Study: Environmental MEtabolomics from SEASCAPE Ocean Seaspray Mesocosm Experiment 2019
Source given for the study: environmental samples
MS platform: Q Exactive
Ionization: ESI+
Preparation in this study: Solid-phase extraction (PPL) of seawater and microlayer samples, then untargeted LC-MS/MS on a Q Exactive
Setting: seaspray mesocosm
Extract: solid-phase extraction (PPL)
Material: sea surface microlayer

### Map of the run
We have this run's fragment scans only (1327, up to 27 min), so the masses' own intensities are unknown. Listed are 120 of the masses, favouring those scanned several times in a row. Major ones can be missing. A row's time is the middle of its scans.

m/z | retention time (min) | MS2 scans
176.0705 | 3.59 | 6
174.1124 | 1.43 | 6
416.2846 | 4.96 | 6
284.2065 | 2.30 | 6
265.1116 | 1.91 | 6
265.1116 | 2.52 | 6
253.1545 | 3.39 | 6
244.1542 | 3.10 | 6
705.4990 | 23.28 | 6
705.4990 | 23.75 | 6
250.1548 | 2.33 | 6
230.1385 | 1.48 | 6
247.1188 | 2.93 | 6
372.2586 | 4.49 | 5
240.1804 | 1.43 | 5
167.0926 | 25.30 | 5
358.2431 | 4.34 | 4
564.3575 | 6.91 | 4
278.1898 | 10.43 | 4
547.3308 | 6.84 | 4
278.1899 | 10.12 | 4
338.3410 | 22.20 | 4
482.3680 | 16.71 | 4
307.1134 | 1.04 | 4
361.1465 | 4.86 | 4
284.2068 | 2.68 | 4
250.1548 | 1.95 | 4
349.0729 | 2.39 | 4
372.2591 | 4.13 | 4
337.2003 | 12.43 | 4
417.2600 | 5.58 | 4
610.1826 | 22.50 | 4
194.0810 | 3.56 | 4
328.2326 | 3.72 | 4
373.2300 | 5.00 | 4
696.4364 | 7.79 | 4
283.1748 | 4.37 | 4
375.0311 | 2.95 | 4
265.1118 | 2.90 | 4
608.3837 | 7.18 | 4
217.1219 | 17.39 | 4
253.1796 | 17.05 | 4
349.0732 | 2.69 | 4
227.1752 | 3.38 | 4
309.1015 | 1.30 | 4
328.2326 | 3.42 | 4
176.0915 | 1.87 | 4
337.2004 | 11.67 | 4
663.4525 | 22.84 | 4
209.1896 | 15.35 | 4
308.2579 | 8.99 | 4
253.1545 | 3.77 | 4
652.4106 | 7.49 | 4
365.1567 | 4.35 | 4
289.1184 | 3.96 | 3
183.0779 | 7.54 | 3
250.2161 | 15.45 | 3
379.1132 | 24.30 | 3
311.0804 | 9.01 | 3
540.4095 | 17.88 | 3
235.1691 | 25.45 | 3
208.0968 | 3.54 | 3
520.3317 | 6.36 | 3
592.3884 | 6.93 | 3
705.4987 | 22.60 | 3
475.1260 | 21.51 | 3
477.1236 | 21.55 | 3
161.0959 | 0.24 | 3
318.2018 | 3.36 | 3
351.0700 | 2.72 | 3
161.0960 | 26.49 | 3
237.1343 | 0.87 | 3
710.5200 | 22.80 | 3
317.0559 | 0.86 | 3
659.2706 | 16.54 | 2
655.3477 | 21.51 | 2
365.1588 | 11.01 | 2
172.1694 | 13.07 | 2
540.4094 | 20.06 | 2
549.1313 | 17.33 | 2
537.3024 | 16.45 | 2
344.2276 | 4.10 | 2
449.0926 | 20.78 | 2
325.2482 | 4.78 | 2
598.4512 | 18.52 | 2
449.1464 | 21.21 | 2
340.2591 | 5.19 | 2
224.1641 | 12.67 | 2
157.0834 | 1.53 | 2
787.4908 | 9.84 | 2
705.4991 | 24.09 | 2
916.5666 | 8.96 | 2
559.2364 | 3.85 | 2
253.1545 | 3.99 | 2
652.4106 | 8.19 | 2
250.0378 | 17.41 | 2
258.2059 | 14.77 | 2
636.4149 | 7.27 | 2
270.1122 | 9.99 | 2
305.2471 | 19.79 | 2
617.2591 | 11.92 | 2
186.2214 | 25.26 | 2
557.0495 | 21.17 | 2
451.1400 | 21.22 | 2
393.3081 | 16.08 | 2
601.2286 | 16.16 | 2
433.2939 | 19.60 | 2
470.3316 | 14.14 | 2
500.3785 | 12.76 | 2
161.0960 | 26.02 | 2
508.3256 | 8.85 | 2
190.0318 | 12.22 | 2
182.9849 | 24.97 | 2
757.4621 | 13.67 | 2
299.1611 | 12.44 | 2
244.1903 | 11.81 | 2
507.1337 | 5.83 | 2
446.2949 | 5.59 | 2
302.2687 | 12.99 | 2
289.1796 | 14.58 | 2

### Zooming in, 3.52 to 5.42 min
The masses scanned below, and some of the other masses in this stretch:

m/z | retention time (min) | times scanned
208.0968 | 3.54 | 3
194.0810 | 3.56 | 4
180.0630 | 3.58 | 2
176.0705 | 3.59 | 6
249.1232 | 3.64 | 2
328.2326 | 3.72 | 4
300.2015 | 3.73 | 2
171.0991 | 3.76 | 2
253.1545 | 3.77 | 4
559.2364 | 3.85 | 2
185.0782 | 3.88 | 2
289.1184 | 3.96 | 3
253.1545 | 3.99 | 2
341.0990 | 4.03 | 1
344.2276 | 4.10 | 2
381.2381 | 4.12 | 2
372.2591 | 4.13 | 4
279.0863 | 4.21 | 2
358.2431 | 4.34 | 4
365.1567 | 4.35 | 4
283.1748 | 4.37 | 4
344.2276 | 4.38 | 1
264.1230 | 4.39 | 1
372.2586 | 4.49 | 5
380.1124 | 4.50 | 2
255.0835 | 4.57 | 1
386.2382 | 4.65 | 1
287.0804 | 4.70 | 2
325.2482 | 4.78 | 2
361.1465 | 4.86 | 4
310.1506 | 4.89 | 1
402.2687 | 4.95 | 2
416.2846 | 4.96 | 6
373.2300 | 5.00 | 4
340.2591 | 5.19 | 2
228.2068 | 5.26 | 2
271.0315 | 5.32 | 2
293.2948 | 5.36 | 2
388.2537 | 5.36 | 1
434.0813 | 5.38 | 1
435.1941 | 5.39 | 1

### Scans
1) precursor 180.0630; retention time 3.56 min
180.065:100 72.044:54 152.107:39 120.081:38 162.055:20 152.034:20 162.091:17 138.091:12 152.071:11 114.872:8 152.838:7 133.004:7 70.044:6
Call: Likely formula C9H9NO3 ([M+H]+, ion C9H10NO3+). Confidence 0.83.
Fragment ions: 72.044: C3H6NO+ | 152.034: C7H6NO3+ | 152.071: C8H10NO2+ | 162.055: C9H8NO2+ | 180.065: C9H10NO3+ (precursor)
Structure candidates for C9H9NO3 [M+H]+, most likely first: Adrenochrome, CN1CC(O)C2=CC(=O)C(=O)C=C21, p=0.23 | Erbstatin, O=CNC=Cc1cc(O)ccc1O, p=0.09 | none of these, p=0.68

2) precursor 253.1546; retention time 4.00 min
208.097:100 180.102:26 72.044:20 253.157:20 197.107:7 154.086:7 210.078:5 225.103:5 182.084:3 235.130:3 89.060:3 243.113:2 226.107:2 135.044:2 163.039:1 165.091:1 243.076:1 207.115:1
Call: Likely formula C13H20N2O3 ([M+H]+, ion C13H21N2O3+). Confidence 0.74.
Fragment ions: 72.044: C3H6NO+ | 154.086: C8H12NO2+ | 180.102: C10H14NO2+ | 208.097: C11H14NO3+ | 253.157: C13H21N2O3+ (precursor)
Structure candidates for C13H20N2O3 [M+H]+, most likely first: COc1ccc(OC(=O)N(C)C)c(CN(C)C)c1, p=0.06 | COc1ccc(CN(C)C)c(OC(=O)N(C)C)c1, p=0.04 | none of these, p=0.90

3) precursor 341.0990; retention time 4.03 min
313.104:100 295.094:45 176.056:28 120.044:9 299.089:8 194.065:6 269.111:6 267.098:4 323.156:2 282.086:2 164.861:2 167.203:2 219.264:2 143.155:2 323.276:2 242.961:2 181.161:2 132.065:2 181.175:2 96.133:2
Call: [M+H]+ of C15H12N6O4; best candidate, uncertain: Nc1nc2ncc(CN(C=O)c3ccc(C(=O)O)cc3)nc2c(=O)[nH]1. Confidence 0.55.
Fragment ions: 120.044: C7H6NO+ | 176.056: C7H6N5O+ | 295.094: C14H11N6O2+ | 299.089: C13H11N6O3+ | 313.104: C14H13N6O3+
Structure candidates for C15H12N6O4 [M+H]+, most likely first: Nc1nc2ncc(CN(C=O)c3ccc(C(=O)O)cc3)nc2c(=O)[nH]1, p=0.55 | Nc1nc2ncc(CNc3ccc(C(=O)C(=O)O)cc3)nc2c(=O)[nH]1, p=0.05 | none of these, p=0.40

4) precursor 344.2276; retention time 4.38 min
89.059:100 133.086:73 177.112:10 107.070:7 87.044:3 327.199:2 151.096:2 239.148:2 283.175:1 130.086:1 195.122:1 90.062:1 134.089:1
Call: Best structure, with high confidence: heptaethylene glycol, OCCOCCOCCOCCOCCOCCOCCO (C14H30O8, [M+NH4]+). Confidence 0.96.
Fragment ions: 89.059: C4H9O2+ | 107.070: C4H11O3+ | 133.086: C6H13O3+ | 177.112: C8H17O4+
Structure candidates for C14H30O8 [M+NH4]+, most likely first: heptaethylene glycol, OCCOCCOCCOCCOCCOCCOCCO, p=0.96 | none of these, p=0.04

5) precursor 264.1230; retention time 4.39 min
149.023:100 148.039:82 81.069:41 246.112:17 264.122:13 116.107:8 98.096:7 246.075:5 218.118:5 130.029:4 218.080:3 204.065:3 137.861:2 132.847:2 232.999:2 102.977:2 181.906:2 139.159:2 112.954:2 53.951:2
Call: [M+H]+ of C14H17NO4; best candidate, uncertain: 2-[(4-hydroxycyclohexyl)carbamoyl]benzoic acid, O=C(O)c1ccccc1C(=O)NC1CCC(O)CC1. Confidence 0.63.
Fragment ions: 81.069: C6H9+ | 98.096: C6H12N+ | 116.107: C6H14NO+ | 148.039: C8H6NO2+ | 149.023: C8H5O3+ | 246.112: C14H16NO3+ | 264.122: C14H18NO4+ (precursor)
Structure candidates, most likely first: 2-[(4-hydroxycyclohexyl)carbamoyl]benzoic acid, O=C(O)c1ccccc1C(=O)NC1CCC(O)CC1 as [M+H]+, p=0.63 | Phthalofyne, C#CC(C)(CC)OC(=O)c1ccccc1C(=O)O as [M+NH4]+, p=0.04 | none of these, p=0.33

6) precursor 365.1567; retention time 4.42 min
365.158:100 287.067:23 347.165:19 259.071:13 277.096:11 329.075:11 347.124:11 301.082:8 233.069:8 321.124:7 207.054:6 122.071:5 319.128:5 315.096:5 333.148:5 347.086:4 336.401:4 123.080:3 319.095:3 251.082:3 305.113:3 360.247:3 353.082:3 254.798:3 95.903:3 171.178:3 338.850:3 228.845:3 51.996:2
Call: Comes out with scan 4, and together they fit one molecule, C14H30O8, as [M+NH4]+ there and [M+K]+ here. That would make the ion C14H30KO8+.

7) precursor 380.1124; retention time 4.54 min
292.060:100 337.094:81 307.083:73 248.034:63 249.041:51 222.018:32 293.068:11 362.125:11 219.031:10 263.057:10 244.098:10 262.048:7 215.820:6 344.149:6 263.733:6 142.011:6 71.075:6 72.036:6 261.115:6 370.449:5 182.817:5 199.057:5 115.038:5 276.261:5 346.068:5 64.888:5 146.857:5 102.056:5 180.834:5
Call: Tentative formulas, best first: C21H18NO6+ 0.78. Assuming C21H18NO6+: assigned ions: 292.060 C17H10NO4+, 115.038 C5H7O3+.

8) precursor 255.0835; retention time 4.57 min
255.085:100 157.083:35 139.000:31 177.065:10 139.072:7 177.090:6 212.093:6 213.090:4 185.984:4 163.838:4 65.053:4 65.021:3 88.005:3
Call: Tentative formulas, best first: C10H16NaO6+ 0.08.

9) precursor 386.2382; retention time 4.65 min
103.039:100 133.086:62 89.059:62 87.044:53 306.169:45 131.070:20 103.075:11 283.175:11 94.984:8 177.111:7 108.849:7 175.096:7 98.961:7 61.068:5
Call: Likely formula C16H32O9 ([M+NH4]+, ion C16H36NO9+). Confidence 0.95.
Fragment ions: 87.044: C4H7O2+ | 89.059: C4H9O2+ | 103.039: C4H7O3+ | 103.075: C5H11O2+ | 131.070: C6H11O3+ | 133.086: C6H13O3+ | 175.096: C8H15O4+ | 177.111: C8H17O4+ | 283.175: C12H27O7+
Structure candidates for C16H32O9 [M+NH4]+, most likely first: CCOC(=O)COCCOCCOCCOCCOCCOCCO, p=0.47 | COC(=O)CCOCCOCCOCCOCCOCCOCCO, p=0.04 | OCCOCCOCCOC=COCCOCCOCCOCCO (in silico), p=0.03 | none of these, p=0.46

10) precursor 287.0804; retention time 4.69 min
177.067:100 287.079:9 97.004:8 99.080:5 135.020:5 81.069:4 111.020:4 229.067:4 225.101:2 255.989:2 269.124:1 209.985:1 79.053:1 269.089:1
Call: Likely CCC1(COP(C)(=O)OC)COP(C)(=O)OC1 (C9H20O6P2, [M+H]+). Confidence 0.78.
Fragment ions: 81.069: C6H9+ | 97.004: CH6O3P+ | 99.080: C6H11O+ | 135.020: C4H8O3P+ | 177.067: C7H14O3P+ | 287.079: C9H21O6P2+ (precursor)
Structure candidates for C9H20O6P2 [M+H]+, most likely first: CCC1(COP(C)(=O)OC)COP(C)(=O)OC1, p=0.78 | none of these, p=0.22

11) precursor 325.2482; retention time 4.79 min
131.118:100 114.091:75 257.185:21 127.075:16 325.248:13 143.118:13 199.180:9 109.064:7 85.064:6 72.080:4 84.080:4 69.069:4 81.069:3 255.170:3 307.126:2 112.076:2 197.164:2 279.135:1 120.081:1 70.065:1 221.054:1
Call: Likely formula C18H32N2O3 ([M+H]+, ion C18H33N2O3+). Confidence 0.85.
Fragment ions: 85.064: C5H9O+ | 109.064: C7H9O+ | 114.091: C6H12NO+ | 127.075: C7H11O2+ | 131.118: C6H15N2O+ | 143.118: C7H15N2O+ | 199.180: C11H23N2O+ | 257.185: C13H25N2O3+ | 325.248: C18H33N2O3+ (precursor)

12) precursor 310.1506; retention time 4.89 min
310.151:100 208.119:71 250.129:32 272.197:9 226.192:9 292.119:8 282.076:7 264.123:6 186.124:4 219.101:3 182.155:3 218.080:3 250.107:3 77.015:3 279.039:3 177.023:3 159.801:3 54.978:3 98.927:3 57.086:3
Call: Neutral losses: C2H4O2 to 250.129.

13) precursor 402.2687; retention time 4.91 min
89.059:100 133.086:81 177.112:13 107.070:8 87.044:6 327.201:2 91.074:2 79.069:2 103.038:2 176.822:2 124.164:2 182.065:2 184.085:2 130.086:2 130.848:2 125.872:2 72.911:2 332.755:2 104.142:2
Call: Likely formula C17H36O9 ([M+NH4]+, ion C17H40NO9+). Confidence 0.99.
Fragment ions: 87.044: C4H7O2+ | 89.059: C4H9O2+ | 107.070: C4H11O3+ | 133.086: C6H13O3+ | 177.112: C8H17O4+
Structure candidates for C17H36O9 [M+NH4]+, most likely first: COCCOCCOCCOCCOCCOCCOCCOCCO, p=0.23 | OCCOCCOCCOCCCOCCOCCOCCOCCO (in silico), p=0.06 | OCCOCCOCCCOCCOCCOCCOCCOCCO (in silico), p=0.03 | none of these, p=0.68

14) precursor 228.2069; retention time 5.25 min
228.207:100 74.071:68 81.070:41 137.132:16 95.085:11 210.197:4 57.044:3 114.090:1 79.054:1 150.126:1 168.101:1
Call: Likely formula C12H25N3O ([M+H]+, ion C12H26N3O+). Confidence 0.89.
Fragment ions: 57.044: C2H5N2+ | 81.070: C6H9+ | 95.085: C7H11+ | 137.132: C10H17+ | 210.197: C12H24N3+ | 228.207: C12H26N3O+ (precursor)

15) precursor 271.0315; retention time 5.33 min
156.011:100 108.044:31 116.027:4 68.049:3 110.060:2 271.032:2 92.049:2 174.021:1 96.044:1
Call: [M+H]+, C9H10N4O2S2, N(c1nnc(C)s1)S(=O)(=O)c1ccc(N)cc1, sulfamethizole [level 2].
Fragment ions: 92.049: C6H6N+ | 108.044: C6H6NO+ | 110.060: C6H8NO+ | 116.027: C3H6N3S+ | 156.011: C6H6NO2S+ | 271.032: C9H11N4O2S2+ (precursor)

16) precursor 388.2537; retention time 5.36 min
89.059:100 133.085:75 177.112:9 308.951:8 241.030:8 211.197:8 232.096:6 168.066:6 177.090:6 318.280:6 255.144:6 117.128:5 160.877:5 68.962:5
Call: Likely Octaethylene glycol, OCCOCCOCCOCCOCCOCCOCCOCCO (C16H34O9, [M+NH4]+). Confidence 0.88. Likely class: Organooxygen compounds.
Fragment ions: 89.059: C4H9O2+ | 133.085: C6H13O3+ | 177.090: C11H13O2+ | 177.112: C8H17O4+ | 255.144: C10H23O7+
Structure candidates for C16H34O9 [M+NH4]+, most likely first: Octaethylene glycol, OCCOCCOCCOCCOCCOCCOCCOCCO, p=0.88 | none of these, p=0.12

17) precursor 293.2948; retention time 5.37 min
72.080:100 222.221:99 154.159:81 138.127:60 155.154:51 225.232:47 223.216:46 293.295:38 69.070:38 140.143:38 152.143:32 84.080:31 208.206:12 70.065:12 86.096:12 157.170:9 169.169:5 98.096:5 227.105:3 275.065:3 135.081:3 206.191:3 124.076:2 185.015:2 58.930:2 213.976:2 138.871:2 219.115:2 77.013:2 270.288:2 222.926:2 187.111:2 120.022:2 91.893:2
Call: Ion formula C19H37N2+; adduct and structure open. Confidence 0.99.
Fragment ions: 69.070: C5H9+ | 70.065: C4H8N+ | 72.080: C4H10N+ | 84.080: C5H10N+ | 86.096: C5H12N+ | 98.096: C6H12N+ | 138.127: C9H16N+ | 140.143: C9H18N+ | 152.143: C10H18N+ | 154.159: C10H20N+ | 155.154: C9H19N2+ | 157.170: C9H21N2+ | 169.169: C10H21N2+ | 208.206: C14H26N+ | 222.221: C15H28N+ | 223.216: C14H27N2+ | 225.232: C14H29N2+ | 293.295: C19H37N2+ (precursor)

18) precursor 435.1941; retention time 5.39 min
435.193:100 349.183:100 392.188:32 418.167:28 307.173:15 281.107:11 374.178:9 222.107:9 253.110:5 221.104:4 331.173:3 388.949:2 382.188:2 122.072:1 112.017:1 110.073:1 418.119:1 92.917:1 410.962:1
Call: Tentative formulas, best first: C22H31N2O5S+ 0.83. Assuming C22H31N2O5S+: peaks explained: 418.167 C22H28NO5S+, 392.188 C21H30NO4S+, 374.178 C21H28NO3S+, 349.183 C20H29O3S+, 307.173 C18H27O2S+, 253.110 C10H21O5S+. Neutral losses: NH3 to 418.167, HNCO to 392.188.

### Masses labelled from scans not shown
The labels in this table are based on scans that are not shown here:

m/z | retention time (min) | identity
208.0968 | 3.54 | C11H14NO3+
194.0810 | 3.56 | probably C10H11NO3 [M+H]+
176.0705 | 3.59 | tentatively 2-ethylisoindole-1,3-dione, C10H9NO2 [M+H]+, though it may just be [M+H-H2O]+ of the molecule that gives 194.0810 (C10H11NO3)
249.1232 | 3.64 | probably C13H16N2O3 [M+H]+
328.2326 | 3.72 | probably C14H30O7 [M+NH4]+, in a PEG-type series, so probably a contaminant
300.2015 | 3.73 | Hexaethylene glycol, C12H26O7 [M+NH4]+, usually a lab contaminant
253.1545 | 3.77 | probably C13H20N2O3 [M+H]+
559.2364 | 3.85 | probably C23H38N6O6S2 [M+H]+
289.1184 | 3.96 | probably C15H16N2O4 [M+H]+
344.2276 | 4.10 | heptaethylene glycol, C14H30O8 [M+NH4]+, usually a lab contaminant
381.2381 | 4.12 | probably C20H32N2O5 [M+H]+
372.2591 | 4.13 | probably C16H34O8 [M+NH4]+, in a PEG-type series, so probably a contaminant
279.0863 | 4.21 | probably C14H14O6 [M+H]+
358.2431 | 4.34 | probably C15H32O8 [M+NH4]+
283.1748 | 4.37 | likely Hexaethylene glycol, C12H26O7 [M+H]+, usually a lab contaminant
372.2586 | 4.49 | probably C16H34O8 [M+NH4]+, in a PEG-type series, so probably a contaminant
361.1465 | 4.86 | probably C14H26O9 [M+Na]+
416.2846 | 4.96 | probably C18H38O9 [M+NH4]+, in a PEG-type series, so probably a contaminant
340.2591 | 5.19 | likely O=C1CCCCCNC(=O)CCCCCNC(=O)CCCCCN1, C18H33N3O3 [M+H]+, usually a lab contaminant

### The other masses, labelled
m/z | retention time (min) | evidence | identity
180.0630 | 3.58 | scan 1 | probably C9H9NO3 [M+H]+
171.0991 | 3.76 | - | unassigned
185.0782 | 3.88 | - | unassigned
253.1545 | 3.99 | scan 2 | probably C13H20N2O3 [M+H]+
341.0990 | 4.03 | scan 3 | tentatively Nc1nc2ncc(CN(C=O)c3ccc(C(=O)O)cc3)nc2c(=O)[nH]1, C15H12N6O4 [M+H]+
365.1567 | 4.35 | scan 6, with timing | probably [M+K]+ of the molecule that gives 344.2276 (heptaethylene glycol), usually a lab contaminant
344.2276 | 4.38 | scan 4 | heptaethylene glycol, C14H30O8 [M+NH4]+, usually a lab contaminant
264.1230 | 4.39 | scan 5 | tentatively 2-[(4-hydroxycyclohexyl)carbamoyl]benzoic acid, C14H17NO4 [M+H]+
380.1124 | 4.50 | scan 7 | unassigned
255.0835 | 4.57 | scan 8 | unassigned
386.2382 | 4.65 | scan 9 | probably C16H32O9 [M+NH4]+
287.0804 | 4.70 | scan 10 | likely CCC1(COP(C)(=O)OC)COP(C)(=O)OC1, C9H20O6P2 [M+H]+, usually a lab contaminant
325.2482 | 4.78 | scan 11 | probably C18H32N2O3 [M+H]+
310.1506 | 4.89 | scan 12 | unassigned
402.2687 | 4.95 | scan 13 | probably C17H36O9 [M+NH4]+
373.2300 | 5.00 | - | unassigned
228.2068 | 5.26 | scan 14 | probably C12H25N3O [M+H]+
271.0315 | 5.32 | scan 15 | putatively sulfamethizole, C9H10N4O2S2 [M+H]+, often an added standard
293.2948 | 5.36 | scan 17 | C19H37N2+
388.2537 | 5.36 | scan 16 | likely Octaethylene glycol, C16H34O9 [M+NH4]+, usually a lab contaminant
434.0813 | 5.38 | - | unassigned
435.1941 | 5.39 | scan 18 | unassigned

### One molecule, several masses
- At 4.38 min, 2 masses probably come from one molecule, heptaethylene glycol (C14H30O8), usually a lab contaminant: 344.2276 [M+NH4]+ and 365.1567 [M+K]+.